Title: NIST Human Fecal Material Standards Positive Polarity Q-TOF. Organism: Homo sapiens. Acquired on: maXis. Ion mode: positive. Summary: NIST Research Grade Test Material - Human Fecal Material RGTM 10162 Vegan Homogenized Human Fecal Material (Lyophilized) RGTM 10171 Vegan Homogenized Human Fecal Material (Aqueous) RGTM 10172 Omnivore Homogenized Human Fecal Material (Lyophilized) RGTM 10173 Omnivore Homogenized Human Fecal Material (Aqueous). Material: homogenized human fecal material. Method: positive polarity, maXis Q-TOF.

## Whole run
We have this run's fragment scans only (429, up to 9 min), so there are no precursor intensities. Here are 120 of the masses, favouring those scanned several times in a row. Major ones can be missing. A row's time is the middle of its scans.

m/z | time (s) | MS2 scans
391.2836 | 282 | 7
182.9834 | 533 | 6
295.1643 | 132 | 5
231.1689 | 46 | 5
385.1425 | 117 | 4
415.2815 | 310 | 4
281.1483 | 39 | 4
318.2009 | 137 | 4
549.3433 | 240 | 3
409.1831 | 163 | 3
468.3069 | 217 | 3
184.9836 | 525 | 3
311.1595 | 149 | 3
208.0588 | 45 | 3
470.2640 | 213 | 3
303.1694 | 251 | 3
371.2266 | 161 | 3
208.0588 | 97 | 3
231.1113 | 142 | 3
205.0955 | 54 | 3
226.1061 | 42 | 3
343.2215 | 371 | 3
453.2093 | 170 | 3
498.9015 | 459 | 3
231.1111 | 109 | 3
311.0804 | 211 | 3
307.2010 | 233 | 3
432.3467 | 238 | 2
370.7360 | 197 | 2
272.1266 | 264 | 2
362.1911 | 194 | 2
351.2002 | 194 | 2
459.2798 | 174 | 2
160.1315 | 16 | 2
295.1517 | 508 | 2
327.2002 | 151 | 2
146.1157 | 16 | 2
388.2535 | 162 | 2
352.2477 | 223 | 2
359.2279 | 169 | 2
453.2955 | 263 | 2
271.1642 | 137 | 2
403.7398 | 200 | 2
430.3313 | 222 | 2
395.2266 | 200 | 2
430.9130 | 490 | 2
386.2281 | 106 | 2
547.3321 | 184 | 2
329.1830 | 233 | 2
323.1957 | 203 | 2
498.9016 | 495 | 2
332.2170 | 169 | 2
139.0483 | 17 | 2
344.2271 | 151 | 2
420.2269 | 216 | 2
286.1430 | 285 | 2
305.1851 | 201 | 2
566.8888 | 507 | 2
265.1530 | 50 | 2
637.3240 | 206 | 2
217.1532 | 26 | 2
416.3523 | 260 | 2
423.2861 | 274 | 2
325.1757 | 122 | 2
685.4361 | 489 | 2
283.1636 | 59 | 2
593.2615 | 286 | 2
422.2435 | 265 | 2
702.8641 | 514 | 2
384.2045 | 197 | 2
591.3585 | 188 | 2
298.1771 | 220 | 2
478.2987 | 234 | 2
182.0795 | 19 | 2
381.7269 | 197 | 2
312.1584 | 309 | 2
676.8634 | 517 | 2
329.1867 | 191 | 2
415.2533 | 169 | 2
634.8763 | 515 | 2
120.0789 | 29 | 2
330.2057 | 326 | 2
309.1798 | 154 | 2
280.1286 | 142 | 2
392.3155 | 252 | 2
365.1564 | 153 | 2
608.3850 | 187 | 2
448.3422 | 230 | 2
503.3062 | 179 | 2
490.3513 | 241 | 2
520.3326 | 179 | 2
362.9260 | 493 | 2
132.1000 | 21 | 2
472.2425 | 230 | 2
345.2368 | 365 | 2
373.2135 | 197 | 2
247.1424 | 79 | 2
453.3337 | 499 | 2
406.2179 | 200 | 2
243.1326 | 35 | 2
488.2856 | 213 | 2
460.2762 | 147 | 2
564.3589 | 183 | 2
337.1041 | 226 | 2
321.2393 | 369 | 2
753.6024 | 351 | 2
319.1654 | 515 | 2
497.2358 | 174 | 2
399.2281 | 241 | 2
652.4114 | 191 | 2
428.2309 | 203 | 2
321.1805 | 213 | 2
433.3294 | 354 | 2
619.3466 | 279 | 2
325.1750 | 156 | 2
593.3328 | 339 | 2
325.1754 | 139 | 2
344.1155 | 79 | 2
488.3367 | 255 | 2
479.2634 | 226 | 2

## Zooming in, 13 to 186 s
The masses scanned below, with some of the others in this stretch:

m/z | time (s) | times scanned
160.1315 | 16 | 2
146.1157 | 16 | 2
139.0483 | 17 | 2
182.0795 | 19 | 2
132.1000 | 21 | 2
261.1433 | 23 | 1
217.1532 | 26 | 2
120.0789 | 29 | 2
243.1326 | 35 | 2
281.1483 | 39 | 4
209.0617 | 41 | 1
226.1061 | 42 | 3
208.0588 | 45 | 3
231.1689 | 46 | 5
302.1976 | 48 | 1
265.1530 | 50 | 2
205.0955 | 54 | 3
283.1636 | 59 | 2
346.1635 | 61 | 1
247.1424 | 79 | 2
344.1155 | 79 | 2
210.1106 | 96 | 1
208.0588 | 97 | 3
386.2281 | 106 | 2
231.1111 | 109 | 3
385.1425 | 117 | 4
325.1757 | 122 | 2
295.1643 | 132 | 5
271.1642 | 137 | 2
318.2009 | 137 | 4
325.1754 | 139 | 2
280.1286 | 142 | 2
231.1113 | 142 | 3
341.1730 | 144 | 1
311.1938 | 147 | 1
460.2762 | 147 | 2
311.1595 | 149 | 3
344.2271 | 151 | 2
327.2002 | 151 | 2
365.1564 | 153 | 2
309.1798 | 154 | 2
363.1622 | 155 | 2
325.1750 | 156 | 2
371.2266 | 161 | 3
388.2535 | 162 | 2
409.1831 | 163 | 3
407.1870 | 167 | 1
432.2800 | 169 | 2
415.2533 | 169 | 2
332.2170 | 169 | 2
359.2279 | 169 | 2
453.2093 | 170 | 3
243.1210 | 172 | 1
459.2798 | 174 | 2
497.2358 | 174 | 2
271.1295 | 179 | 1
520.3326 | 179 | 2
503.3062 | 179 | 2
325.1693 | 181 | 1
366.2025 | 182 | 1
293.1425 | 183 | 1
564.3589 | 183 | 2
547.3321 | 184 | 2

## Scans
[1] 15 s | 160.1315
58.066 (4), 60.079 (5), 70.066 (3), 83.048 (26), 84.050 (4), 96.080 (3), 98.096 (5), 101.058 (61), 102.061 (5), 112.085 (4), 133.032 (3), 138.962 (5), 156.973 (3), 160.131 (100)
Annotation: Ion formula C8H18NO2+; adduct and structure open. Estimated probability 1.00.
Annotated peaks:
- 60.079 C3H10N+
- 70.066 C4H8N+
- 83.048 C5H7O+
- 96.080 C6H10N+
- 98.096 C6H12N+
- 101.058 C5H9O2+
- 160.131 precursor

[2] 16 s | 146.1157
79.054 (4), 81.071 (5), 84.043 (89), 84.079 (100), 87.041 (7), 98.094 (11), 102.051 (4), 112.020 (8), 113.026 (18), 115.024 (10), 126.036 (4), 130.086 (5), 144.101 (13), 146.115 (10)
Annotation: Ion formula C7H16NO2+; adduct and structure open. Estimated probability 0.99.
Annotated peaks:
- 79.054 C6H7+
- 81.071 C6H9+
- 84.043 C4H6NO+
- 84.079 C5H10N+
- 87.041 C4H7O2+
- 98.094 C6H12N+
- 130.086 C6H12NO2+
- 146.115 precursor

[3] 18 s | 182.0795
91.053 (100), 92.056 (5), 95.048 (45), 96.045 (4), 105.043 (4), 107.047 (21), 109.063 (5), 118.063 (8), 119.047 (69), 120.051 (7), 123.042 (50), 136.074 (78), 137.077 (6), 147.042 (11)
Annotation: C9H11NO3, seen as [M+H]+. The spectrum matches Tyrosine, NC(Cc1ccc(O)cc1)C(=O)O (MSI level 2). (Organic acids and derivatives > Carboxylic acids and derivatives).
Annotated peaks:
- 91.053 C7H7+ benzyl/tropylium
- 95.048 C6H7O+ (*c1ccc(O)cc1)
- 107.047 C7H7O+ hydroxybenzyl
- 109.063 C7H9O+ (*Cc1ccc(O)cc1)
- 118.063 C8H8N+
- 119.047 C8H7O+
- 123.042 C7H7O2+
- 136.074 C8H10NO+ tyrosine immonium
- 147.042 C9H7O2+

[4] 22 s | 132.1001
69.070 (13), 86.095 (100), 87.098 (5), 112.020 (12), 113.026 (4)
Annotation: Likely formula C6H13NO2 ([M+H]+, ion C6H14NO2+). Estimated probability 0.91. Likely class: Carboxylic acids and derivatives.
Chance of each structure for C6H13NO2 [M+H]+:
- Leucine, CC(C)CC(N)C(=O)O: 30%
- Isoleucine, CCC(C)C(N)C(=O)O: 5%
- not listed: 65%
Annotated peaks:
- 69.070 C5H9+
- 86.095 C5H12N+

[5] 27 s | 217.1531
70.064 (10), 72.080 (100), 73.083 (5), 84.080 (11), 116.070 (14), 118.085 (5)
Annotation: Likely formula C10H20N2O3 ([M+H]+, ion C10H21N2O3+). Estimated probability 0.95. Likely class: Carboxylic acids and derivatives.
Chance of each structure for C10H20N2O3 [M+H]+:
- Valylvaline, CC(C)C(N)C(=O)NC(C(=O)O)C(C)C: 16%
- not listed: 84%
Annotated peaks:
- 70.064 C4H8N+
- 72.080 C4H10N+
- 84.080 C5H10N+
- 116.070 C5H10NO2+
- 118.085 C5H12NO2+

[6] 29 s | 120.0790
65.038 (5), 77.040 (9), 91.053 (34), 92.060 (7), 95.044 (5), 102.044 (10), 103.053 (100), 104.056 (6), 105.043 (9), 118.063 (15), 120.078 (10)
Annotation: Ion formula C8H10N+; adduct and structure open. Estimated probability 1.00.
Annotated peaks:
- 65.038 C5H5+
- 91.053 C7H7+
- 103.053 C8H7+
- 120.078 precursor

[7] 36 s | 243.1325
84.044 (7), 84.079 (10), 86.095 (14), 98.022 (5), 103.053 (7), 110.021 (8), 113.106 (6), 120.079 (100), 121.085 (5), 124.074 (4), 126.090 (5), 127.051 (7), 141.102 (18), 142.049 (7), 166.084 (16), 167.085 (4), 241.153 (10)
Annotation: Ion formula C11H19N2O4+; adduct and structure open. Estimated probability 0.99. Likely class: Carboxylic acids and derivatives.
Annotated peaks:
- 84.044 C4H6NO+
- 84.079 C5H10N+
- 86.095 C5H12N+
- 98.022 C4H4NO2+
- 103.053 C8H7+
- 110.021 C5H4NO2+
- 113.106 C6H13N2+
- 120.079 C8H10N+
- 124.074 C7H10NO+
- 126.090 C7H12NO+
- 141.102 C7H13N2O+
- 142.049 C6H8NO3+
- 166.084 C9H12NO2+

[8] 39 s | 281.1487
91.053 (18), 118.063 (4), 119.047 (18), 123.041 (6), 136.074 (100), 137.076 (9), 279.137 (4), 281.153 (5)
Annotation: Likely formula C14H20N2O4 ([M+H]+, ion C14H21N2O4+). Estimated probability 0.94. Likely class: Carboxylic acids and derivatives.
Chance of each structure for C14H20N2O4 [M+H]+:
- CCCC(N)C(=O)NC(Cc1ccc(O)cc1)C(=O)O: 11%
- Tyrosyl-Valine, CC(C)C(NC(=O)C(N)Cc1ccc(O)cc1)C(=O)O: 5%
- CCC(CN)C(=O)NC(Cc1ccc(O)cc1)C(=O)O: 3%
- not listed: 81%
Annotated peaks:
- 91.053 C7H7+
- 118.063 C8H8N+
- 119.047 C8H7O+
- 123.041 C7H7O2+
- 136.074 C8H10NO+

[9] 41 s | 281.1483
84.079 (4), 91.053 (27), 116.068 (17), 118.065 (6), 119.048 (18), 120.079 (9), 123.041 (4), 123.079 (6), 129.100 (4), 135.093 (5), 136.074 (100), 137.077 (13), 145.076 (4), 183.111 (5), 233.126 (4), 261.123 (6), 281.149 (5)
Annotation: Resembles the [M+H]+ spectrum of H-Tyr-Ile-OH (CCC(C)C(NC(=O)C(N)Cc1ccc(O)cc1)C(=O)O, m/z 295.1652); the precursor differs by -CH2. Ion C14H21N2O4+, neutral C14H20N2O4. The link is tentative.
Annotated peaks:
- 84.079 C5H10N+
- 91.053 C7H7+
- 116.068 C5H10NO2+
- 118.065 C8H8N+
- 119.048 C8H7O+
- 120.079 C8H10N+
- 129.100 C6H13N2O+
- 136.074 C8H10NO+
- 145.076 C9H9N2+
- 183.111 C9H15N2O2+
- 281.149 precursor

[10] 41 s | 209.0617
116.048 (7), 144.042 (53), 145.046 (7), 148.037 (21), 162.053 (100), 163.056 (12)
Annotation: Likely formula C10H9NO4 ([M+H]+, ion C10H10NO4+). What was isolated is the M+1 isotope of that ion. Estimated probability 0.89.

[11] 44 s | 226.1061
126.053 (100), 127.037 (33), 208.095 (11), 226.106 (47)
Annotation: Likely formula C11H15NO4 ([M+H]+, ion C11H16NO4+). Estimated probability 0.96.
Chance of each structure for C11H15NO4 [M+H]+:
- 5-(3-hydroxy-2-methyl-4-oxo-1-pyridinyl)pentanoic acid, Cc1c(O)c(=O)ccn1CCCCC(=O)O: 22%
- not listed: 78%
Annotated peaks:
- 126.053 C6H8NO2+
- 127.037 C6H7O3+
- 208.095 C11H14NO3+
- 226.106 precursor

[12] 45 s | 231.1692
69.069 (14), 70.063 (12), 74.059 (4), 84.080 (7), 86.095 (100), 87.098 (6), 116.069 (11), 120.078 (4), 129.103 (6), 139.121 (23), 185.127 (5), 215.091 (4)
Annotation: Likely formula C11H22N2O3 ([M+H]+, ion C11H23N2O3+). Estimated probability 0.96. Likely class: Carboxylic acids and derivatives.
Annotated peaks:
- 69.069 C5H9+
- 70.063 C4H8N+
- 74.059 C3H8NO+
- 84.080 C5H10N+
- 86.095 C5H12N+
- 116.069 C5H10NO2+
- 139.121 C8H15N2+
- 185.127 C9H17N2O2+

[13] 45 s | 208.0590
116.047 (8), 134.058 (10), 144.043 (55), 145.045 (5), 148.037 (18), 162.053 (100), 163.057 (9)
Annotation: Likely formula C10H9NO4 ([M+H]+, ion C10H10NO4+). Estimated probability 0.99. Likely class: Indoles and derivatives.
Chance of each structure for C10H9NO4 [M+H]+:
- 2-(7-hydroxy-2-oxo-1,3-dihydroindol-3-yl)acetic acid, O=C(O)CC1C(=O)Nc2c(O)cccc21: 14%
- 2-(6-hydroxy-2-oxo-1,3-dihydroindol-3-yl)acetic acid, O=C(O)CC1C(=O)Nc2cc(O)ccc21: 5%
- 2-(5-hydroxy-2-oxo-1,3-dihydroindol-3-yl)acetic acid, O=C(O)CC1C(=O)Nc2ccc(O)cc21 (in silico): 3%
- not listed: 78%
Annotated peaks:
- 116.047 C8H6N+
- 134.058 C8H8NO+
- 144.043 C9H6NO+
- 148.037 C8H6NO2+
- 162.053 C9H8NO2+

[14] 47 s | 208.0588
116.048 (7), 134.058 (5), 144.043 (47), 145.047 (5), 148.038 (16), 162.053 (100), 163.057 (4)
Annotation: Likely formula C10H9NO4 ([M+H]+, ion C10H10NO4+). Estimated probability 0.99. Likely class: Indoles and derivatives.
Chance of each structure for C10H9NO4 [M+H]+:
- 2-(7-hydroxy-2-oxo-1,3-dihydroindol-3-yl)acetic acid, O=C(O)CC1C(=O)Nc2c(O)cccc21: 14%
- 2-(6-hydroxy-2-oxo-1,3-dihydroindol-3-yl)acetic acid, O=C(O)CC1C(=O)Nc2cc(O)ccc21: 5%
- 2-(5-hydroxy-2-oxo-1,3-dihydroindol-3-yl)acetic acid, O=C(O)CC1C(=O)Nc2ccc(O)cc21 (in silico): 3%
- not listed: 78%
Annotated peaks:
- 116.048 C8H6N+
- 134.058 C8H8NO+
- 144.043 C9H6NO+
- 148.038 C8H6NO2+
- 162.053 C9H8NO2+

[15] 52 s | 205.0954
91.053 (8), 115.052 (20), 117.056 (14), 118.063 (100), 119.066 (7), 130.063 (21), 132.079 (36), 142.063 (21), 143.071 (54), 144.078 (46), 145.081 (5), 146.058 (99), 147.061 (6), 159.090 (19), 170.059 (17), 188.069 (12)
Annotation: Tryptophan, C11H12N2O2, [M+H]+, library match (level 2). SMILES NC(Cc1c[nH]c2ccccc12)C(=O)O. Compound class: Organoheterocyclic compounds / Indoles and derivatives.
Annotated peaks:
- 91.053 C7H7+
- 115.052 C9H7+
- 118.063 C8H8N+ (*c1c[nH]c2ccccc12)
- 130.063 C9H8N+ indolylmethyl (quinolinium)
- 132.079 C9H10N+ (*Cc1c[nH]c2ccccc12)
- 142.063 C10H8N+
- 144.078 C10H10N+
- 146.058 C9H8NO+
- 159.090 C10H11N2+ tryptophan immonium
- 170.059 C11H8NO+
- 188.069 C11H10NO2+

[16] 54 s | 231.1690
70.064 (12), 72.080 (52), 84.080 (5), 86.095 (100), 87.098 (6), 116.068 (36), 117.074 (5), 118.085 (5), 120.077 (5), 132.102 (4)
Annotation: Likely formula C11H22N2O3 ([M+H]+, ion C11H23N2O3+). Estimated probability 0.97. Likely class: Carboxylic acids and derivatives.
Annotated peaks:
- 70.064 C4H8N+
- 72.080 C4H10N+
- 84.080 C5H10N+
- 86.095 C5H12N+
- 116.068 C5H10NO2+
- 118.085 C5H12NO2+
- 132.102 C6H14NO2+

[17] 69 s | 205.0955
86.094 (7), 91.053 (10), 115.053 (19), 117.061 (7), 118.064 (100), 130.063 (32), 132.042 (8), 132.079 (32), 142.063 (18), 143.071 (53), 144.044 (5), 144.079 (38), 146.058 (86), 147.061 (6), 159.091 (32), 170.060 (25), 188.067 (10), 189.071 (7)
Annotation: Neutral formula C11H12N2O2 ([M+H]+); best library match Tryptophan, SMILES NC(Cc1c[nH]c2ccccc12)C(=O)O. Compound class: Indoles and derivatives.
Annotated peaks:
- 91.053 C7H7+
- 115.053 C9H7+
- 118.064 C8H8N+ (*c1c[nH]c2ccccc12)
- 130.063 C9H8N+ indolylmethyl (quinolinium)
- 132.079 C9H10N+ (*Cc1c[nH]c2ccccc12)
- 142.063 C10H8N+
- 144.079 C10H10N+
- 146.058 C9H8NO+
- 159.091 C10H11N2+ tryptophan immonium
- 170.060 C11H8NO+
- 188.067 C11H10NO2+

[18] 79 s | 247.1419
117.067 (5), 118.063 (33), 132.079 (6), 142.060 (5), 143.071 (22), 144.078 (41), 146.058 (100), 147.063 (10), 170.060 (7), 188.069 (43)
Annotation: Ion formula C14H19N2O2+; adduct and structure open. Estimated probability 1.00. Likely class: Carboxylic acids and derivatives.
Annotated peaks:
- 118.063 C8H8N+
- 132.079 C9H10N+
- 144.078 C10H10N+
- 146.058 C9H8NO+
- 170.060 C11H8NO+
- 188.069 C11H10NO2+

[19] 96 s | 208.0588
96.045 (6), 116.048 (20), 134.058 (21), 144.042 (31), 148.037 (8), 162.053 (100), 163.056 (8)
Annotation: Likely formula C10H9NO4 ([M+H]+, ion C10H10NO4+). Estimated probability 1.00. Likely class: Indoles and derivatives.
Chance of each structure for C10H9NO4 [M+H]+:
- 2-(7-hydroxy-2-oxo-1,3-dihydroindol-3-yl)acetic acid, O=C(O)CC1C(=O)Nc2c(O)cccc21: 14%
- 2-(6-hydroxy-2-oxo-1,3-dihydroindol-3-yl)acetic acid, O=C(O)CC1C(=O)Nc2cc(O)ccc21: 5%
- 2-(5-hydroxy-2-oxo-1,3-dihydroindol-3-yl)acetic acid, O=C(O)CC1C(=O)Nc2ccc(O)cc21 (in silico): 3%
- not listed: 78%
Annotated peaks:
- 116.048 C8H6N+
- 134.058 C8H8NO+
- 144.042 C9H6NO+
- 148.037 C8H6NO2+
- 162.053 C9H8NO2+

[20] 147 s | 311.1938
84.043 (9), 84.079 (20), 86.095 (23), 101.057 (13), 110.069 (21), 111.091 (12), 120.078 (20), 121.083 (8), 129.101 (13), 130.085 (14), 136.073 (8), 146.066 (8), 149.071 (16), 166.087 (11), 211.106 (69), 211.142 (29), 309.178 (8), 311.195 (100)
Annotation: By mass alone: 86.095 C5H12N+, 84.079 C5H10N+. Possible markers: 86.095 (leucine or isoleucine immonium), 84.079 (lysine or pipecolate immonium). Formula candidates: C16H27N2O4+ 0.18.

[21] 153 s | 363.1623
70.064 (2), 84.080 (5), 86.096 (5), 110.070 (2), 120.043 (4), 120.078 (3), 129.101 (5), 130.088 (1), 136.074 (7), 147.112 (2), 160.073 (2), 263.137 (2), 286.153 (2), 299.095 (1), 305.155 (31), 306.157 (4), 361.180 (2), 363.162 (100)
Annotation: By mass alone: 86.096 C5H12N+, 84.080 C5H10N+, 70.064 C4H8N+. Possible markers: 86.096 (leucine or isoleucine immonium), 84.080 (lysine or pipecolate immonium).

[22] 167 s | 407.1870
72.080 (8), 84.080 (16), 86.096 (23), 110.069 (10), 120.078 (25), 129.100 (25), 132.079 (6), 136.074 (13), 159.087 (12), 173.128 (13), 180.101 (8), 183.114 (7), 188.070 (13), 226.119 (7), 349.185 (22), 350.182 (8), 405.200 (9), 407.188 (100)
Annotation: By mass alone: 86.096 C5H12N+, 84.080 C5H10N+, 72.080 C4H10N+. Possible markers: 86.096 (leucine or isoleucine immonium), 84.080 (lysine or pipecolate immonium).

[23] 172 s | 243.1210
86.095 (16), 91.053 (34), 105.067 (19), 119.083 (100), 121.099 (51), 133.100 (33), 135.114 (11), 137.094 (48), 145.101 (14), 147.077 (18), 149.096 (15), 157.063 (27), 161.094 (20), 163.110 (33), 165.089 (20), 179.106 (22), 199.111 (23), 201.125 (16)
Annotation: By mass alone: 86.095 C5H12N+. Possible markers: 86.095 (leucine or isoleucine immonium).

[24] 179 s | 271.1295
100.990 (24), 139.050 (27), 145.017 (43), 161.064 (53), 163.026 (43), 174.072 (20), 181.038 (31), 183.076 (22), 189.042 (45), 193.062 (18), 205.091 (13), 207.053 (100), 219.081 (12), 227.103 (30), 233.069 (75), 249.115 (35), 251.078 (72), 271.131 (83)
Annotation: Reads as calcium adduct ion (CaC9H24N2O3Na+). Estimated probability 0.55.

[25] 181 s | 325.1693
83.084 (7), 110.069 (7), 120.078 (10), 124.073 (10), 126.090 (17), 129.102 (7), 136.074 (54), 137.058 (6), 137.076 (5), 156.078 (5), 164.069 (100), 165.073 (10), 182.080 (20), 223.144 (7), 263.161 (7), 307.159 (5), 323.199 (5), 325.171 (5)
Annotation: By mass alone: 83.084 C6H11+. Formula candidates: C15H25N4O2S+ 0.17.

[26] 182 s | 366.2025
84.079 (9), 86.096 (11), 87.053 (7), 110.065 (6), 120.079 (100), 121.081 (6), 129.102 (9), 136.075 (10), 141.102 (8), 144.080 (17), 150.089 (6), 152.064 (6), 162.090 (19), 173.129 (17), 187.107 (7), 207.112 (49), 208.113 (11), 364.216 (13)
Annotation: Likely formula C18H27N3O5 ([M+H]+, ion C18H28N3O5+). Estimated probability 0.95. Likely class: Polypeptides.
Chance of each structure for C18H27N3O5 [M+H]+:
- Ser-Phe-Leu, CC(C)CC(NC(=O)C(Cc1ccccc1)NC(=O)C(N)CO)C(=O)O: 7%
- Ser-Phe-Ile, CCC(C)C(NC(=O)C(Cc1ccccc1)NC(=O)C(N)CO)C(=O)O: 3%
- not listed: 90%
Annotated peaks:
- 84.079 C5H10N+
- 86.096 C5H12N+
- 87.053 C3H7N2O+
- 120.079 C8H10N+
- 129.102 C6H13N2O+
- 136.075 C8H10NO+
- 141.102 C7H13N2O+
- 144.080 C10H10N+
- 150.089 C9H12NO+
- 152.064 C3H10N3O4+
- 162.090 C10H12NO+
- 173.129 C13H17+
- 187.107 C8H15N2O3+
- 207.112 C11H15N2O2+

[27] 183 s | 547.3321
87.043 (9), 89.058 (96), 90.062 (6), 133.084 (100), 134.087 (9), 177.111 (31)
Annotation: [M+H]+ of C24H50O13, probably dodecaethylene glycol, OCCOCCOCCOCCOCCOCCOCCOCCOCCOCCOCCOCCO. Estimated probability 0.83. Likely class: Organooxygen compounds.
Chance of each structure for C24H50O13 [M+H]+:
- dodecaethylene glycol, OCCOCCOCCOCCOCCOCCOCCOCCOCCOCCOCCOCCO: 83%
- not listed: 17%
Annotated peaks:
- 87.043 C4H7O2+
- 89.058 C4H9O2+ (*CCOCCO)
- 133.084 C6H13O3+ (*CCOCCOCCO)
- 177.111 C8H17O4+ (*CCOCCOCCOCCO)

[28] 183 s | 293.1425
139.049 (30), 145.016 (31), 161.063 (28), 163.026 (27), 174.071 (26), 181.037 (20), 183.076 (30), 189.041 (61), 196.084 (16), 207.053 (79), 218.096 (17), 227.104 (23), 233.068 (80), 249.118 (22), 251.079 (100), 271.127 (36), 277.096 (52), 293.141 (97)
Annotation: Reads as calcium adduct ion (CaC15H25O3+). Estimated probability 0.55.

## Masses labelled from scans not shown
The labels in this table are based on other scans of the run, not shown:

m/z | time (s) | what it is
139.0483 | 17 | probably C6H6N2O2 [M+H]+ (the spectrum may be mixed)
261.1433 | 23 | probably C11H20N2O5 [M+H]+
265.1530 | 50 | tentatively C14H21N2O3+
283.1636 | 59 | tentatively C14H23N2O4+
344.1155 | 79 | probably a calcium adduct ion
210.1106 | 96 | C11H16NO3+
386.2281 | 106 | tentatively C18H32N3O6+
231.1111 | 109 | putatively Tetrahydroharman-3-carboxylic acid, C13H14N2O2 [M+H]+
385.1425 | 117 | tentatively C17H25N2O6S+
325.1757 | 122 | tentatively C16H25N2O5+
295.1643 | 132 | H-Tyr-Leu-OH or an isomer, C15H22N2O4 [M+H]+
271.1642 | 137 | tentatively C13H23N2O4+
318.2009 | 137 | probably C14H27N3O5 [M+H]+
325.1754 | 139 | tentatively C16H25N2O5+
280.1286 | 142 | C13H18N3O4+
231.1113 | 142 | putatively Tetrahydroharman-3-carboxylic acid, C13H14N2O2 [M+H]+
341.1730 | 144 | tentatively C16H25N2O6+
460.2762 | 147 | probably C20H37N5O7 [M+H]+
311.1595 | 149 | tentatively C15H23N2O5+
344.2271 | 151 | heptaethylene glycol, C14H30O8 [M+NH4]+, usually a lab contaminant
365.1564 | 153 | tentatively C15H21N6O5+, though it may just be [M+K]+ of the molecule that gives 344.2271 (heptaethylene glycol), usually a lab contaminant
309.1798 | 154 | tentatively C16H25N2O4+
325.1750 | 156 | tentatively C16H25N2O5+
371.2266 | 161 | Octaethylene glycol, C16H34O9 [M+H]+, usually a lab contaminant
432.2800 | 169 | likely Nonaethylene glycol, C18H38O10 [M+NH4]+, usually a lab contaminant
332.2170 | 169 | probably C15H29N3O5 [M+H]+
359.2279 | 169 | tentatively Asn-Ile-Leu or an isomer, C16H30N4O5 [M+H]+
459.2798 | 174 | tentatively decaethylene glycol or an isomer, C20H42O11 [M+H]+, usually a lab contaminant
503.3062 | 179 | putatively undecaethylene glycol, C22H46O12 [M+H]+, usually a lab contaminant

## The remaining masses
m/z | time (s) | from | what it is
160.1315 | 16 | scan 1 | C8H18NO2+
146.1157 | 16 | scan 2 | C7H16NO2+
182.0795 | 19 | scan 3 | putatively Tyrosine, C9H11NO3 [M+H]+
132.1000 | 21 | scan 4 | probably C6H13NO2 [M+H]+
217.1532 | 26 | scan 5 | probably C10H20N2O3 [M+H]+
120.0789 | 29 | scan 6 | C8H10N+
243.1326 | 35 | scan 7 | C11H19N2O4+
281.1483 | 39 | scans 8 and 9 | probably C14H20N2O4 [M+H]+
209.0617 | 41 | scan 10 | perhaps an isotope peak of C10H10NO4+
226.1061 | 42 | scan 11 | probably C11H15NO4 [M+H]+
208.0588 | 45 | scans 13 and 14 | probably C10H9NO4 [M+H]+
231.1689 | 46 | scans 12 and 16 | probably C11H22N2O3 [M+H]+
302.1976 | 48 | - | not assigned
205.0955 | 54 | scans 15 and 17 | putatively Tryptophan, C11H12N2O2 [M+H]+
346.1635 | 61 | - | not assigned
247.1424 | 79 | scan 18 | C14H19N2O2+
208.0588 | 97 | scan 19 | probably C10H9NO4 [M+H]+
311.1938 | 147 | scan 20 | not assigned
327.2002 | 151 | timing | probably [M+H]+ of the molecule that gives 344.2271 (heptaethylene glycol), usually a lab contaminant
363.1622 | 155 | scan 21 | not assigned
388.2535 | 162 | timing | probably [M+NH4]+ of the molecule that gives 371.2266 (Octaethylene glycol), usually a lab contaminant
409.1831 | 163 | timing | probably [M+K]+ of the molecule that gives 371.2266 (Octaethylene glycol), usually a lab contaminant
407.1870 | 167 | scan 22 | not assigned
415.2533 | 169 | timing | probably [M+H]+ of the molecule that gives 432.2800 (likely Nonaethylene glycol), usually a lab contaminant
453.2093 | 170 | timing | probably [M+K]+ of the molecule that gives 432.2800 (likely Nonaethylene glycol), usually a lab contaminant
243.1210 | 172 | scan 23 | not assigned
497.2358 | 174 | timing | probably [M+K]+ of the molecule that gives 459.2798 (tentatively decaethylene glycol or an isomer), usually a lab contaminant
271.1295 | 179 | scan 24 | probably a calcium adduct ion
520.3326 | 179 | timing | probably [M+NH4]+ of the molecule that gives 503.3062 (putatively undecaethylene glycol), usually a lab contaminant
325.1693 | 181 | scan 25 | not assigned
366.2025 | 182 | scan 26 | probably C18H27N3O5 [M+H]+
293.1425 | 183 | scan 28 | probably a calcium adduct ion
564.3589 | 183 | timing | probably [M+NH4]+ of the molecule that gives 547.3321 (likely dodecaethylene glycol), usually a lab contaminant
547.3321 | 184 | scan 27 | likely dodecaethylene glycol, C24H50O13 [M+H]+, usually a lab contaminant

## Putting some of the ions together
- At 151 s, 2 masses probably come from one molecule, heptaethylene glycol (C14H30O8), usually a lab contaminant: 344.2271 [M+NH4]+ and 327.2002 [M+H]+.
- At 161 s, 3 masses probably come from one molecule, Octaethylene glycol (C16H34O9), usually a lab contaminant: 371.2266 [M+H]+, 388.2535 [M+NH4]+ and 409.1831 [M+K]+.
- At 169 s, 3 masses probably come from one molecule, likely Nonaethylene glycol (C18H38O10), usually a lab contaminant: 432.2800 [M+NH4]+, 415.2533 [M+H]+ and 453.2093 [M+K]+.
- At 174 s, 2 masses probably come from one molecule, tentatively decaethylene glycol or an isomer (C20H42O11), usually a lab contaminant: 459.2798 [M+H]+ and 497.2358 [M+K]+.
- At 179 s, 2 masses probably come from one molecule, putatively undecaethylene glycol (C22H46O12), usually a lab contaminant: 503.3062 [M+H]+ and 520.3326 [M+NH4]+.
- At 184 s, 2 masses probably come from one molecule, likely dodecaethylene glycol (C24H50O13), usually a lab contaminant: 547.3321 [M+H]+ and 564.3589 [M+NH4]+.